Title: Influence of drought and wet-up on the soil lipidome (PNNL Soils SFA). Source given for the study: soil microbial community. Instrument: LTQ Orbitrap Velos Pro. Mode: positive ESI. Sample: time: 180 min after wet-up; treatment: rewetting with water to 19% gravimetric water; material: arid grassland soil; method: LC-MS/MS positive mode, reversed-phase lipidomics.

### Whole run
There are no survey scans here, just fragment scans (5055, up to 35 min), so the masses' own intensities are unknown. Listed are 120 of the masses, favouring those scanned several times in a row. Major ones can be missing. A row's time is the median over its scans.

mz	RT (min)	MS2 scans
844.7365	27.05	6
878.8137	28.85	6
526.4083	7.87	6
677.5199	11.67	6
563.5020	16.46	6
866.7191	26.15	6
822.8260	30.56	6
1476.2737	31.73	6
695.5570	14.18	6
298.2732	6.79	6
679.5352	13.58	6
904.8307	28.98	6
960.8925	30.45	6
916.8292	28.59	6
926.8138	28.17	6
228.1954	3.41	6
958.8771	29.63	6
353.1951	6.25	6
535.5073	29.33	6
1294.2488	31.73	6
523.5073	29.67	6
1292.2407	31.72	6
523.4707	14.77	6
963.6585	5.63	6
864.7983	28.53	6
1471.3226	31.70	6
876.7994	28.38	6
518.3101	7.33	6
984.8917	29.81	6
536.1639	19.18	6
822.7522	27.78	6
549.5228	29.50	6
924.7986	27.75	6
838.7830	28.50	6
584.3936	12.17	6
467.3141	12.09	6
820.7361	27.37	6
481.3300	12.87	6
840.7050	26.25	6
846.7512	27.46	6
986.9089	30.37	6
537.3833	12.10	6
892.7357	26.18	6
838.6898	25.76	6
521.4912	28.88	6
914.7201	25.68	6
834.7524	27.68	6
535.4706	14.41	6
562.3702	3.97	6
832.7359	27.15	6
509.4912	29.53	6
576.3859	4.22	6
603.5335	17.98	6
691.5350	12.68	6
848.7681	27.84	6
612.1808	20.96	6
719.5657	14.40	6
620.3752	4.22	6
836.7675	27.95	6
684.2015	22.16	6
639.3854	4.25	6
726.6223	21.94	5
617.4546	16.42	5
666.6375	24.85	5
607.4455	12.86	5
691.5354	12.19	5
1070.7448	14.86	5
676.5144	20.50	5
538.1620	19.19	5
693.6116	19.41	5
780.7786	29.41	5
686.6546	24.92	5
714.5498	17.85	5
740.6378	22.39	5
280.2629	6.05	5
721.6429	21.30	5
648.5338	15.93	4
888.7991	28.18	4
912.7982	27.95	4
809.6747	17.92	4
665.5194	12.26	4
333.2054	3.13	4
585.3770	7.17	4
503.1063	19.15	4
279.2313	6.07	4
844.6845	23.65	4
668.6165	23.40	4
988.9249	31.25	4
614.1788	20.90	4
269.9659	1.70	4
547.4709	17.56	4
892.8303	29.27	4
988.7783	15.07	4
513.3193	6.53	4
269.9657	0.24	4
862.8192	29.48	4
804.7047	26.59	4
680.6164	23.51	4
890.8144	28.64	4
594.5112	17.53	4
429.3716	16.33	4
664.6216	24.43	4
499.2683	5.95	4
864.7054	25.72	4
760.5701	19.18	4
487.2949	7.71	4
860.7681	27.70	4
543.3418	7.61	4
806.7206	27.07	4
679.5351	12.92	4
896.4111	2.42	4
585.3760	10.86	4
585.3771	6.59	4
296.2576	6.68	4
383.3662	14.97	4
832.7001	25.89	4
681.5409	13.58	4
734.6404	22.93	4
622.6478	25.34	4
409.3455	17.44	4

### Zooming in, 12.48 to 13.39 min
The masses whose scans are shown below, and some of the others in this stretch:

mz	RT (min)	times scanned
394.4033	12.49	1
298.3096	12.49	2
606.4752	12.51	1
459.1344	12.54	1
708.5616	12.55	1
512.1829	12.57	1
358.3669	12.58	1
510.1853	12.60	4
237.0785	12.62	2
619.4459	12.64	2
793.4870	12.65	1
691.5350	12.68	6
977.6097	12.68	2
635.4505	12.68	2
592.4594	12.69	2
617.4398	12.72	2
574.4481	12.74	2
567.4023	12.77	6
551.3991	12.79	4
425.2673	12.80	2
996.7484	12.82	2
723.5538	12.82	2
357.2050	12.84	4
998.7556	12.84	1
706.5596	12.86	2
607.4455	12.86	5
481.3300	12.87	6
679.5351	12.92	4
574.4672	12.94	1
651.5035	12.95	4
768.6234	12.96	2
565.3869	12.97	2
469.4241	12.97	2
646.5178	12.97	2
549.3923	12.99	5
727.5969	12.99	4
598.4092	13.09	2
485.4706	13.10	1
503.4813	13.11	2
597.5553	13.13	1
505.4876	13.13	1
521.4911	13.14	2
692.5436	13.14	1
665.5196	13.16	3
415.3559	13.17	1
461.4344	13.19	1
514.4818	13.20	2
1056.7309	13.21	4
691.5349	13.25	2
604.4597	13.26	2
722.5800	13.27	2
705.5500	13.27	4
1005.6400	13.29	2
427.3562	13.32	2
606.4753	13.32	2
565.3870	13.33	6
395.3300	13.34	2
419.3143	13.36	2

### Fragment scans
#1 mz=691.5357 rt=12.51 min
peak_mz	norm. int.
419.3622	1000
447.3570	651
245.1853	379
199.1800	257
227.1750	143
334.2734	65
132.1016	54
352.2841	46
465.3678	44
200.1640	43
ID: Best ion formula, uncertain: C39H71N4O6+. Confidence 0.54.
Peak formulas, by exact mass:
465.3678: C27H49N2O4+
447.3570: C27H47N2O3+
419.3622: C26H47N2O2+
352.2841: C21H38NO3+
334.2734: C21H36NO2+
245.1853: C12H25N2O3+
227.1750: C12H23N2O2+
200.1640: C11H22NO2+
199.1800: C11H23N2O+
132.1016: C6H14NO2+

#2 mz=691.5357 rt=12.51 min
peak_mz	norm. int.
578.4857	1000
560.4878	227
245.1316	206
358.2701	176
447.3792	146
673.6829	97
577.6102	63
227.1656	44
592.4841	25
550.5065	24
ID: Reads as inorganic or metal-containing ion. This scan alone may not settle the call. Confidence 0.78.

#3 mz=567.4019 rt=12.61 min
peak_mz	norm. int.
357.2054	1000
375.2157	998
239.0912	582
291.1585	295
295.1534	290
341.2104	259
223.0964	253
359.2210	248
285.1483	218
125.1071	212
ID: C36H55O5+; most likely C36H54O5 as [M+H]+. No structure assigned. Confidence 0.90. Class: Prenol lipids.
Chance of each structure for C36H54O5 [M+H]+:
CCC(C)C(=O)C12C(=O)C3(CC=C(C)CCC=C(C)C)CC(CC(C(C)(C)O)C(CC=C(C)C)(C3=O)C1=O)C2(C)C (6%)
CCC(C)C(=O)C1C(=O)C2(CC=C(C)C)OC(=O)C(CC=C(C)CCC=C(C)C)(CC(CC=C(C)C)C1(C)C)C2=O (4%)
none of these (90%)
Peak formulas, by exact mass:
375.2157: C22H31O5+
359.2210: C22H31O4+
357.2054: C22H29O4+
341.2104: C22H29O3+
295.1534: C16H23O5+
291.1585: C17H23O4+
285.1483: C18H21O3+
239.0912: C12H15O5+
223.0964: C12H15O4+

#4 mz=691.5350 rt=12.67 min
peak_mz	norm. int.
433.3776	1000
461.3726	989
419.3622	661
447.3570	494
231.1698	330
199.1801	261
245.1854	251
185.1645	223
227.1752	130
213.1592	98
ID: Reads as inorganic or metal-containing ion. This scan alone may not settle the call. Confidence 0.76.

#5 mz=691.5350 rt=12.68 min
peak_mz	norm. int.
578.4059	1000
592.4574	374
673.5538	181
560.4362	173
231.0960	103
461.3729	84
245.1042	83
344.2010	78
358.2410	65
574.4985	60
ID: Reads as inorganic or metal-containing ion. This scan alone may not settle the call. Confidence 0.76.

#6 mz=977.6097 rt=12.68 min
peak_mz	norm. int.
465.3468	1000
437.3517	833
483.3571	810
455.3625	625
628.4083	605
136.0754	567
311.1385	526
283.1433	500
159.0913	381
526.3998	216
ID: Fragments with one fitting formula: 159.0913 C10H11N2+, 136.0754 C8H10NO+. Often a marker: 159.0913 (tryptophan immonium), 136.0754 (tyrosine immonium); isomers are possible. No formula scored well. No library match.

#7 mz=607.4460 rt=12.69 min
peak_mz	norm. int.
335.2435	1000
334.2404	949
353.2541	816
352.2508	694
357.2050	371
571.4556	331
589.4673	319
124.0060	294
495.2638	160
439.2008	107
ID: No formula scored well. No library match.

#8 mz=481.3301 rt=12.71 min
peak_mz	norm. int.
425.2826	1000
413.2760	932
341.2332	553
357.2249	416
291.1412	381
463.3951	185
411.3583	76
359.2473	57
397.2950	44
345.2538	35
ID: Best ion formula, uncertain: C31H45O4+. This scan alone may not settle the call. Some main peaks are unassigned, so the spectrum may be mixed.

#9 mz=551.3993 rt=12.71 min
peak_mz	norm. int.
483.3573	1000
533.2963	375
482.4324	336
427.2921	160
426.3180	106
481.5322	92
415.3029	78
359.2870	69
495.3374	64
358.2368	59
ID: Best ion formula, uncertain: C36H53O4+. What was isolated is the M+2 isotope of that ion.

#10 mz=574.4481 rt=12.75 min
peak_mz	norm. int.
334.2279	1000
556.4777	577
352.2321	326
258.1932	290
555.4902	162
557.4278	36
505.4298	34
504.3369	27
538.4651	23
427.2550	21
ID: Composition C32H64NO5S+; not identified further. This scan alone may not settle the call. Some main peaks are unassigned, so the spectrum may be mixed.

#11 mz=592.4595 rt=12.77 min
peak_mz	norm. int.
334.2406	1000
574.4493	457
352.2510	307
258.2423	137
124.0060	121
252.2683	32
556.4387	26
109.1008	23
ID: [M+H]+ of C32H65NO6S; a weak lead is CC(C)CCCCCCCCCCCC(O)C(CS(=O)(=O)O)NC(=O)C(O)CCCCCCCCCCC(C)C or something close to it. Confidence 0.52.
Chance of each structure for C32H65NO6S [M+H]+:
CC(C)CCCCCCCCCCCC(O)C(CS(=O)(=O)O)NC(=O)C(O)CCCCCCCCCCC(C)C (40%)
CCCCCCCCCCCCCCC(O)C(CS(=O)(=O)O)NC(=O)C(O)CCCCCCCCCCCCC (10%)
none of these (50%)
Peak formulas, by exact mass:
574.4493: C32H64NO5S+
352.2510: C17H38NO4S+
334.2406: C17H36NO3S+
258.2423: C15H32NO2+
124.0060: C2H6NO3S+

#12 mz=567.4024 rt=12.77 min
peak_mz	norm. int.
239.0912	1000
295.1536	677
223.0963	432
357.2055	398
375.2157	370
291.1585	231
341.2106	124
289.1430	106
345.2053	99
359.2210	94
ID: [M+H]+ of C36H54O5; a weak lead is Furoadhyperforin B, CCC(C)C(=O)C12C(=O)C3=C(OC(C(C)(C)O)C3)C(CC=C(C)C)(CC(CC=C(C)C)C1(C)CCC=C(C)C)C2=O or something close to it. Confidence 0.52.
Peak formulas, by exact mass:
375.2157: C22H31O5+
359.2210: C22H31O4+
357.2055: C22H29O4+
345.2053: C21H29O4+
341.2106: C22H29O3+
295.1536: C16H23O5+
291.1585: C17H23O4+
289.1430: C17H21O4+
239.0912: C12H15O5+
223.0963: C12H15O4+

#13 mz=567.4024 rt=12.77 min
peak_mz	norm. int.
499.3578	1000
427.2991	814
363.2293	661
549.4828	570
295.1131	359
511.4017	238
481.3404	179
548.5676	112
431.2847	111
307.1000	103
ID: Composition C36H55O5+; not identified further. This scan alone may not settle the call.

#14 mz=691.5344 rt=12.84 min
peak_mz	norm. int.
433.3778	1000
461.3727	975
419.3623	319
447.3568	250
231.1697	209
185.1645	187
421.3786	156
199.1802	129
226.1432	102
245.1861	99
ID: Formula candidates: C39H71N4O6+ 0.43. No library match.

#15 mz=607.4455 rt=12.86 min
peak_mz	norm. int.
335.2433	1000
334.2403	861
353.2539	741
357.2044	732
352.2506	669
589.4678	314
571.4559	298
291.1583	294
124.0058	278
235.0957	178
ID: Formula candidates: C38H59N2O4+ 0.22. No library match.

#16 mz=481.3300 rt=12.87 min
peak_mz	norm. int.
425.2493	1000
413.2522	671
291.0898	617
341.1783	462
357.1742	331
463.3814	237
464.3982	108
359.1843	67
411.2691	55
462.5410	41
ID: Best ion formula, uncertain: C31H45O4+. This scan alone may not settle the call. Some main peaks are unassigned, so the spectrum may be mixed.

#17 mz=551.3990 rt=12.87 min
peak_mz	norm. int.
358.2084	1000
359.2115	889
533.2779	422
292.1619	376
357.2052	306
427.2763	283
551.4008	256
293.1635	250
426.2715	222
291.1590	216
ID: No formula scored well. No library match.

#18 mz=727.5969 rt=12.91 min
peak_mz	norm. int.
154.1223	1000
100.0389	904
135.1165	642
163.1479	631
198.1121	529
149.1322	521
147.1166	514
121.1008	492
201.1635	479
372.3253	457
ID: Fragments with one fitting formula: 163.1479 C12H19+, 154.1223 C9H16NO+, 149.1322 C11H17+, 147.1166 C11H15+, 135.1165 C10H15+, 121.1008 C9H13+, 100.0389 C4H6NO2+. Formula candidates: C45H79N2O5+ 0.23. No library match.

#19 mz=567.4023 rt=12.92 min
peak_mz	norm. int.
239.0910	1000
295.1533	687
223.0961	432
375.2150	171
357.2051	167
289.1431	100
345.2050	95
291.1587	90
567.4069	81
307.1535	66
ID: [M+H]+ of C36H54O5; a weak lead is Furoadhyperforin B, CCC(C)C(=O)C12C(=O)C3=C(OC(C(C)(C)O)C3)C(CC=C(C)C)(CC(CC=C(C)C)C1(C)CCC=C(C)C)C2=O or something close to it. Confidence 0.52. Class: Prenol lipids.
Peak formulas, by exact mass:
567.4069: precursor
375.2150: C22H31O5+
357.2051: C22H29O4+
345.2050: C21H29O4+
307.1535: C17H23O5+
295.1533: C16H23O5+
291.1587: C17H23O4+
289.1431: C17H21O4+
239.0910: C12H15O5+
223.0961: C12H15O4+

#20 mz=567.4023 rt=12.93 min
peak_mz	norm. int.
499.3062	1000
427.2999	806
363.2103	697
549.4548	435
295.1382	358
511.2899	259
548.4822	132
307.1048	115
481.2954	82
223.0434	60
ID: Composition C36H55O5+; not identified further. This scan alone may not settle the call. Some main peaks are unassigned, so the spectrum may be mixed.

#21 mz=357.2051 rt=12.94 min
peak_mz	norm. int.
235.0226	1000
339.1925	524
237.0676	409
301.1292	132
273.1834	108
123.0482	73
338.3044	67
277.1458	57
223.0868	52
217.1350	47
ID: Composition C22H29O4+; not identified further. This scan alone may not settle the call. Some main peaks are unassigned, so the spectrum may be mixed.

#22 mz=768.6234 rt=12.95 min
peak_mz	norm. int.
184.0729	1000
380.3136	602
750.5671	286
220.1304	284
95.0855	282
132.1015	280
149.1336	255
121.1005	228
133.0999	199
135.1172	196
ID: A weak lead: PE O-40:2, C45H88NO7P, [M+H-H2O]+. Confidence 0.58.
Peak formulas, by exact mass:
380.3136: C23H42NO3+
184.0729: C5H15NO4P+
135.1172: C10H15+
133.0999: C10H13+
132.1015: C6H14NO2+
121.1005: C9H13+
95.0855: C7H11+

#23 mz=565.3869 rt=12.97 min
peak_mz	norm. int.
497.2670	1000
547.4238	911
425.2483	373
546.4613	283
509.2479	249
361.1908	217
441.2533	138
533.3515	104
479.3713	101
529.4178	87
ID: Composition C36H53O5+; not identified further. This scan alone may not settle the call. Some main peaks are unassigned, so the spectrum may be mixed.

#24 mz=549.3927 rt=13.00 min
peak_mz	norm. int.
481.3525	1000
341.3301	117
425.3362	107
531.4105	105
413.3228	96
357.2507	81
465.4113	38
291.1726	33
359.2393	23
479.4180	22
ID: Best ion formula, uncertain: C36H53O4+. This scan alone may not settle the call. Some main peaks are unassigned, so the spectrum may be mixed.

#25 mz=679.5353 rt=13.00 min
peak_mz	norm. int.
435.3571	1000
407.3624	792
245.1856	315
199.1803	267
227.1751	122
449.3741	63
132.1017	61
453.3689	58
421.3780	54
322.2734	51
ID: Best ion formula, uncertain: C38H71N4O6+. Confidence 0.58.
Peak formulas, by exact mass:
453.3689: C26H49N2O4+
449.3741: C27H49N2O3+
435.3571: C26H47N2O3+
421.3780: C26H49N2O2+
407.3624: C25H47N2O2+
322.2734: C20H36NO2+
245.1856: C12H25N2O3+
227.1751: C12H23N2O2+
199.1803: C11H23N2O+
132.1017: C6H14NO2+

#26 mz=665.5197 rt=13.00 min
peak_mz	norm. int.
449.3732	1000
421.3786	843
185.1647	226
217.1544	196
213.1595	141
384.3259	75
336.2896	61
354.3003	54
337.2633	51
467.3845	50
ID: Best ion formula, uncertain: C37H69N4O6+. Confidence 0.63.
Peak formulas, by exact mass:
467.3845: C27H51N2O4+
449.3732: C27H49N2O3+
421.3786: C26H49N2O2+
384.3259: C26H42NO+
354.3003: C21H40NO3+
337.2633: C23H33N2+
336.2896: C21H38NO2+
217.1544: C10H21N2O3+
213.1595: C11H21N2O2+
185.1647: C10H21N2O+

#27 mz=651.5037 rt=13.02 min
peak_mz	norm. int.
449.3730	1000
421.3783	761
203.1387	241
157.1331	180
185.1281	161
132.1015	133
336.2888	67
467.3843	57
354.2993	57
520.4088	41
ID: Fragments with one fitting formula: 157.1331 C8H17N2O+, 132.1015 C6H14NO2+. Formula candidates: C36H67N4O6+ 0.08. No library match.

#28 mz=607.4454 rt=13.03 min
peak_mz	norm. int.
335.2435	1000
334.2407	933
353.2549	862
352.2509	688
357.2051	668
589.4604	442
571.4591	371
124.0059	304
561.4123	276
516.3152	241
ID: Formula candidates: C38H59N2O4+ 0.19. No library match.

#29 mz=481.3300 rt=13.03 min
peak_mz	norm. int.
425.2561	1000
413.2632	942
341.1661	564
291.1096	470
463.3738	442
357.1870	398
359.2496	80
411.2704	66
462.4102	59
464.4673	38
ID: Best ion formula, uncertain: C31H45O4+. This scan alone may not settle the call. Some main peaks are unassigned, so the spectrum may be mixed.

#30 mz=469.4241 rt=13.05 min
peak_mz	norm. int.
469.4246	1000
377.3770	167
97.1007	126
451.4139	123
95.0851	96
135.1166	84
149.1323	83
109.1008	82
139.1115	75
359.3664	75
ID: A weak lead: MG 26:1, C29H56O4, [M+H]+. Confidence 0.61.
Peak formulas, by exact mass:
469.4246: precursor
451.4139: C29H55O3+
377.3770: C26H49O+
359.3664: C26H47+
149.1323: C11H17+
139.1115: C9H15O+
135.1166: C10H15+
109.1008: C8H13+
97.1007: C7H13+
95.0851: C7H11+

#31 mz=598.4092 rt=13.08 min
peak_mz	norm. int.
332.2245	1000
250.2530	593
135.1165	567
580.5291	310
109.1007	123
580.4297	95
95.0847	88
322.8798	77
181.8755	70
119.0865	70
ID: Fragments with one fitting formula: 135.1165 C10H15+, 109.1007 C8H13+, 95.0847 C7H11+. No formula scored well. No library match.

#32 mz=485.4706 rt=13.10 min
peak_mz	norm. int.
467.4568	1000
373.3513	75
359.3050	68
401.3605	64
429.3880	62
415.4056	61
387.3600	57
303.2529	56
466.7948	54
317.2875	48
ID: Best ion formula, uncertain: C34H61O+. This scan alone may not settle the call.

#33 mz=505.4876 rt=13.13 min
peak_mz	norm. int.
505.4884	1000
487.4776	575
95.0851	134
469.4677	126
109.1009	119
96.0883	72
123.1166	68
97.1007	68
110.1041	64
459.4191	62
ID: Best ion formula, uncertain: C34H63O2+. What was isolated is the M+2 isotope of that ion.

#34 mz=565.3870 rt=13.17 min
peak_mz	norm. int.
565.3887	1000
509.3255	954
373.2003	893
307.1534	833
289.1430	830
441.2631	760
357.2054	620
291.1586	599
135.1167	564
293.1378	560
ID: Composition C36H53O5+; not identified further. Confidence 0.96.
Peak formulas, by exact mass:
565.3887: precursor
509.3255: C32H45O5+
441.2631: C27H37O5+
373.2003: C22H29O5+
357.2054: C22H29O4+
307.1534: C17H23O5+
293.1378: C16H21O5+
291.1586: C17H23O4+
289.1430: C17H21O4+
135.1167: C10H15+

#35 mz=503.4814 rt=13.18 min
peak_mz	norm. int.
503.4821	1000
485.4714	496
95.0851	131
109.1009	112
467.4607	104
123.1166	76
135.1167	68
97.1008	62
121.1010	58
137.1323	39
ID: Composition C34H63O2+; not identified further. Confidence 0.92. Class: Fatty Acyls.
Peak formulas, by exact mass:
503.4821: precursor
485.4714: C34H61O+
467.4607: C34H59+
137.1323: C10H17+
135.1167: C10H15+
123.1166: C9H15+
121.1010: C9H13+
109.1009: C8H13+
97.1008: C7H13+
95.0851: C7H11+

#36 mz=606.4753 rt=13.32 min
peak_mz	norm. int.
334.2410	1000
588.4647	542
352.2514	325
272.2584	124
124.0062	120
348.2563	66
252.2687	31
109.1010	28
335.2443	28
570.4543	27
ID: Best ion formula, uncertain: C33H68NO6S+. Confidence 0.63.
Peak formulas, by exact mass:
588.4647: C33H66NO5S+
352.2514: C17H38NO4S+
348.2563: C18H38NO3S+
334.2410: C17H36NO3S+
272.2584: C16H34NO2+
124.0062: C2H6NO3S+

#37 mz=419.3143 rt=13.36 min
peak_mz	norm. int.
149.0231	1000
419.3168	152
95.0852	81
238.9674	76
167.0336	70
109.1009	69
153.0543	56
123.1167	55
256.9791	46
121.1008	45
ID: C26H43O4+; most likely C26H42O4 as [M+H]+. No structure assigned. Confidence 0.91.
Chance of each structure for C26H42O4 [M+H]+:
2-(16-methylheptadecoxycarbonyl)benzoic acid, CC(C)CCCCCCCCCCCCCCCOC(=O)c1ccccc1C(=O)O (6%)
2-octadecoxycarbonylbenzoic acid, CCCCCCCCCCCCCCCCCCOC(=O)c1ccccc1C(=O)O (4%)
2-octadecan-2-yloxycarbonylbenzoic acid, CCCCCCCCCCCCCCCCC(C)OC(=O)c1ccccc1C(=O)O (3%)
none of these (87%)
Peak formulas, by exact mass:
419.3168: precursor
167.0336: C8H7O4+
153.0543: C8H9O3+
149.0231: C8H5O3+
123.1167: C9H15+
121.1008: C9H13+
109.1009: C8H13+
95.0852: C7H11+

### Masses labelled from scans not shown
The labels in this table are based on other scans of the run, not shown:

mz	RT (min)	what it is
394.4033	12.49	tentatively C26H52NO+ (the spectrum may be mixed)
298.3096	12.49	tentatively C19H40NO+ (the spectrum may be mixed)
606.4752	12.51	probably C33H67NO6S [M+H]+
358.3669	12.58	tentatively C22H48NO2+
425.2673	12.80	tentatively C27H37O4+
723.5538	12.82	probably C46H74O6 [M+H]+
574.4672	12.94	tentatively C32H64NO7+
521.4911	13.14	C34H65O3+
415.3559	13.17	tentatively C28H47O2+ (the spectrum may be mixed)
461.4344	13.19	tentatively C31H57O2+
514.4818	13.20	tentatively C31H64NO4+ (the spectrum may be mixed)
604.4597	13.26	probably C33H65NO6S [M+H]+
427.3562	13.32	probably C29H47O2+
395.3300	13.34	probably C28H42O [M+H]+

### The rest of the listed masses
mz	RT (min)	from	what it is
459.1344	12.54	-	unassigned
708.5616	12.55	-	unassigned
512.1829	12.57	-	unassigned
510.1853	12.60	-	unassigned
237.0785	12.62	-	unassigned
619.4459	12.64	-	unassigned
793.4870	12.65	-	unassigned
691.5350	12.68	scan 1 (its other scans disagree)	tentatively C39H71N4O6+
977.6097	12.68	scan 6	unassigned
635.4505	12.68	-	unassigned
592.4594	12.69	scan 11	tentatively CC(C)CCCCCCCCCCCC(O)C(CS(=O)(=O)O)NC(=O)C(O)CCCCCCCCCCC(C)C or an isomer, C32H65NO6S [M+H]+
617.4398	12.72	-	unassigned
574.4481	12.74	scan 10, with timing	probably [M+H-H2O]+ of the molecule that gives 592.4594 (C32H65NO6S)
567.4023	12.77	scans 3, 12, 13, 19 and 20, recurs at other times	tentatively Furoadhyperforin B or an isomer, C36H54O5 [M+H]+ (perhaps background, or a peak's tail)
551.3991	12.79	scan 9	perhaps an isotope peak of C36H53O4+
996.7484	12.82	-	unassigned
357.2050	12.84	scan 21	probably C22H29O4+ (the spectrum may be mixed)
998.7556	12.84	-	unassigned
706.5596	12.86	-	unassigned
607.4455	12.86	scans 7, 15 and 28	unassigned
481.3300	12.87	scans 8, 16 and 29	tentatively C31H45O4+ (the spectrum may be mixed)
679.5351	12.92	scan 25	tentatively C38H71N4O6+
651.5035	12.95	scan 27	unassigned
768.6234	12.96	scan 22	tentatively PE O-40:2, C45H88NO7P [M+H-H2O]+
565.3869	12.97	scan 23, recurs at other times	probably C36H53O5+ (the spectrum may be mixed) (perhaps background, or a peak's tail)
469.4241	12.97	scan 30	tentatively MG 26:1, C29H56O4 [M+H]+
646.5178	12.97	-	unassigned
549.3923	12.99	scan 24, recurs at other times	tentatively C36H53O4+ (the spectrum may be mixed) (perhaps background, or a peak's tail)
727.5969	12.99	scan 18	unassigned
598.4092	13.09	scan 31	unassigned
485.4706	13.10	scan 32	tentatively C34H61O+
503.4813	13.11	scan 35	C34H63O2+
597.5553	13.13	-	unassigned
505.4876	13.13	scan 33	perhaps an isotope peak of C34H63O2+
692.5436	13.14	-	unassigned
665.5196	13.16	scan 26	tentatively C37H69N4O6+
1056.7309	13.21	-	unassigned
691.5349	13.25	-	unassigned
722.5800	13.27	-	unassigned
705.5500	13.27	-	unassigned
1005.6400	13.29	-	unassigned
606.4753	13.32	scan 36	tentatively C33H68NO6S+
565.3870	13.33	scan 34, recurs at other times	C36H53O5+ (perhaps background, or a peak's tail)
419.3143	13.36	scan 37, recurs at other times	probably C26H42O4 [M+H]+ (perhaps background, or a peak's tail)

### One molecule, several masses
- At 12.69 min, 2 masses probably come from one molecule, tentatively CC(C)CCCCCCCCCCCC(O)C(CS(=O)(=O)O)NC(=O)C(O)CCCCCCCCCCC(C)C or an isomer (C32H65NO6S): 592.4594 [M+H]+ and 574.4481 [M+H-H2O]+.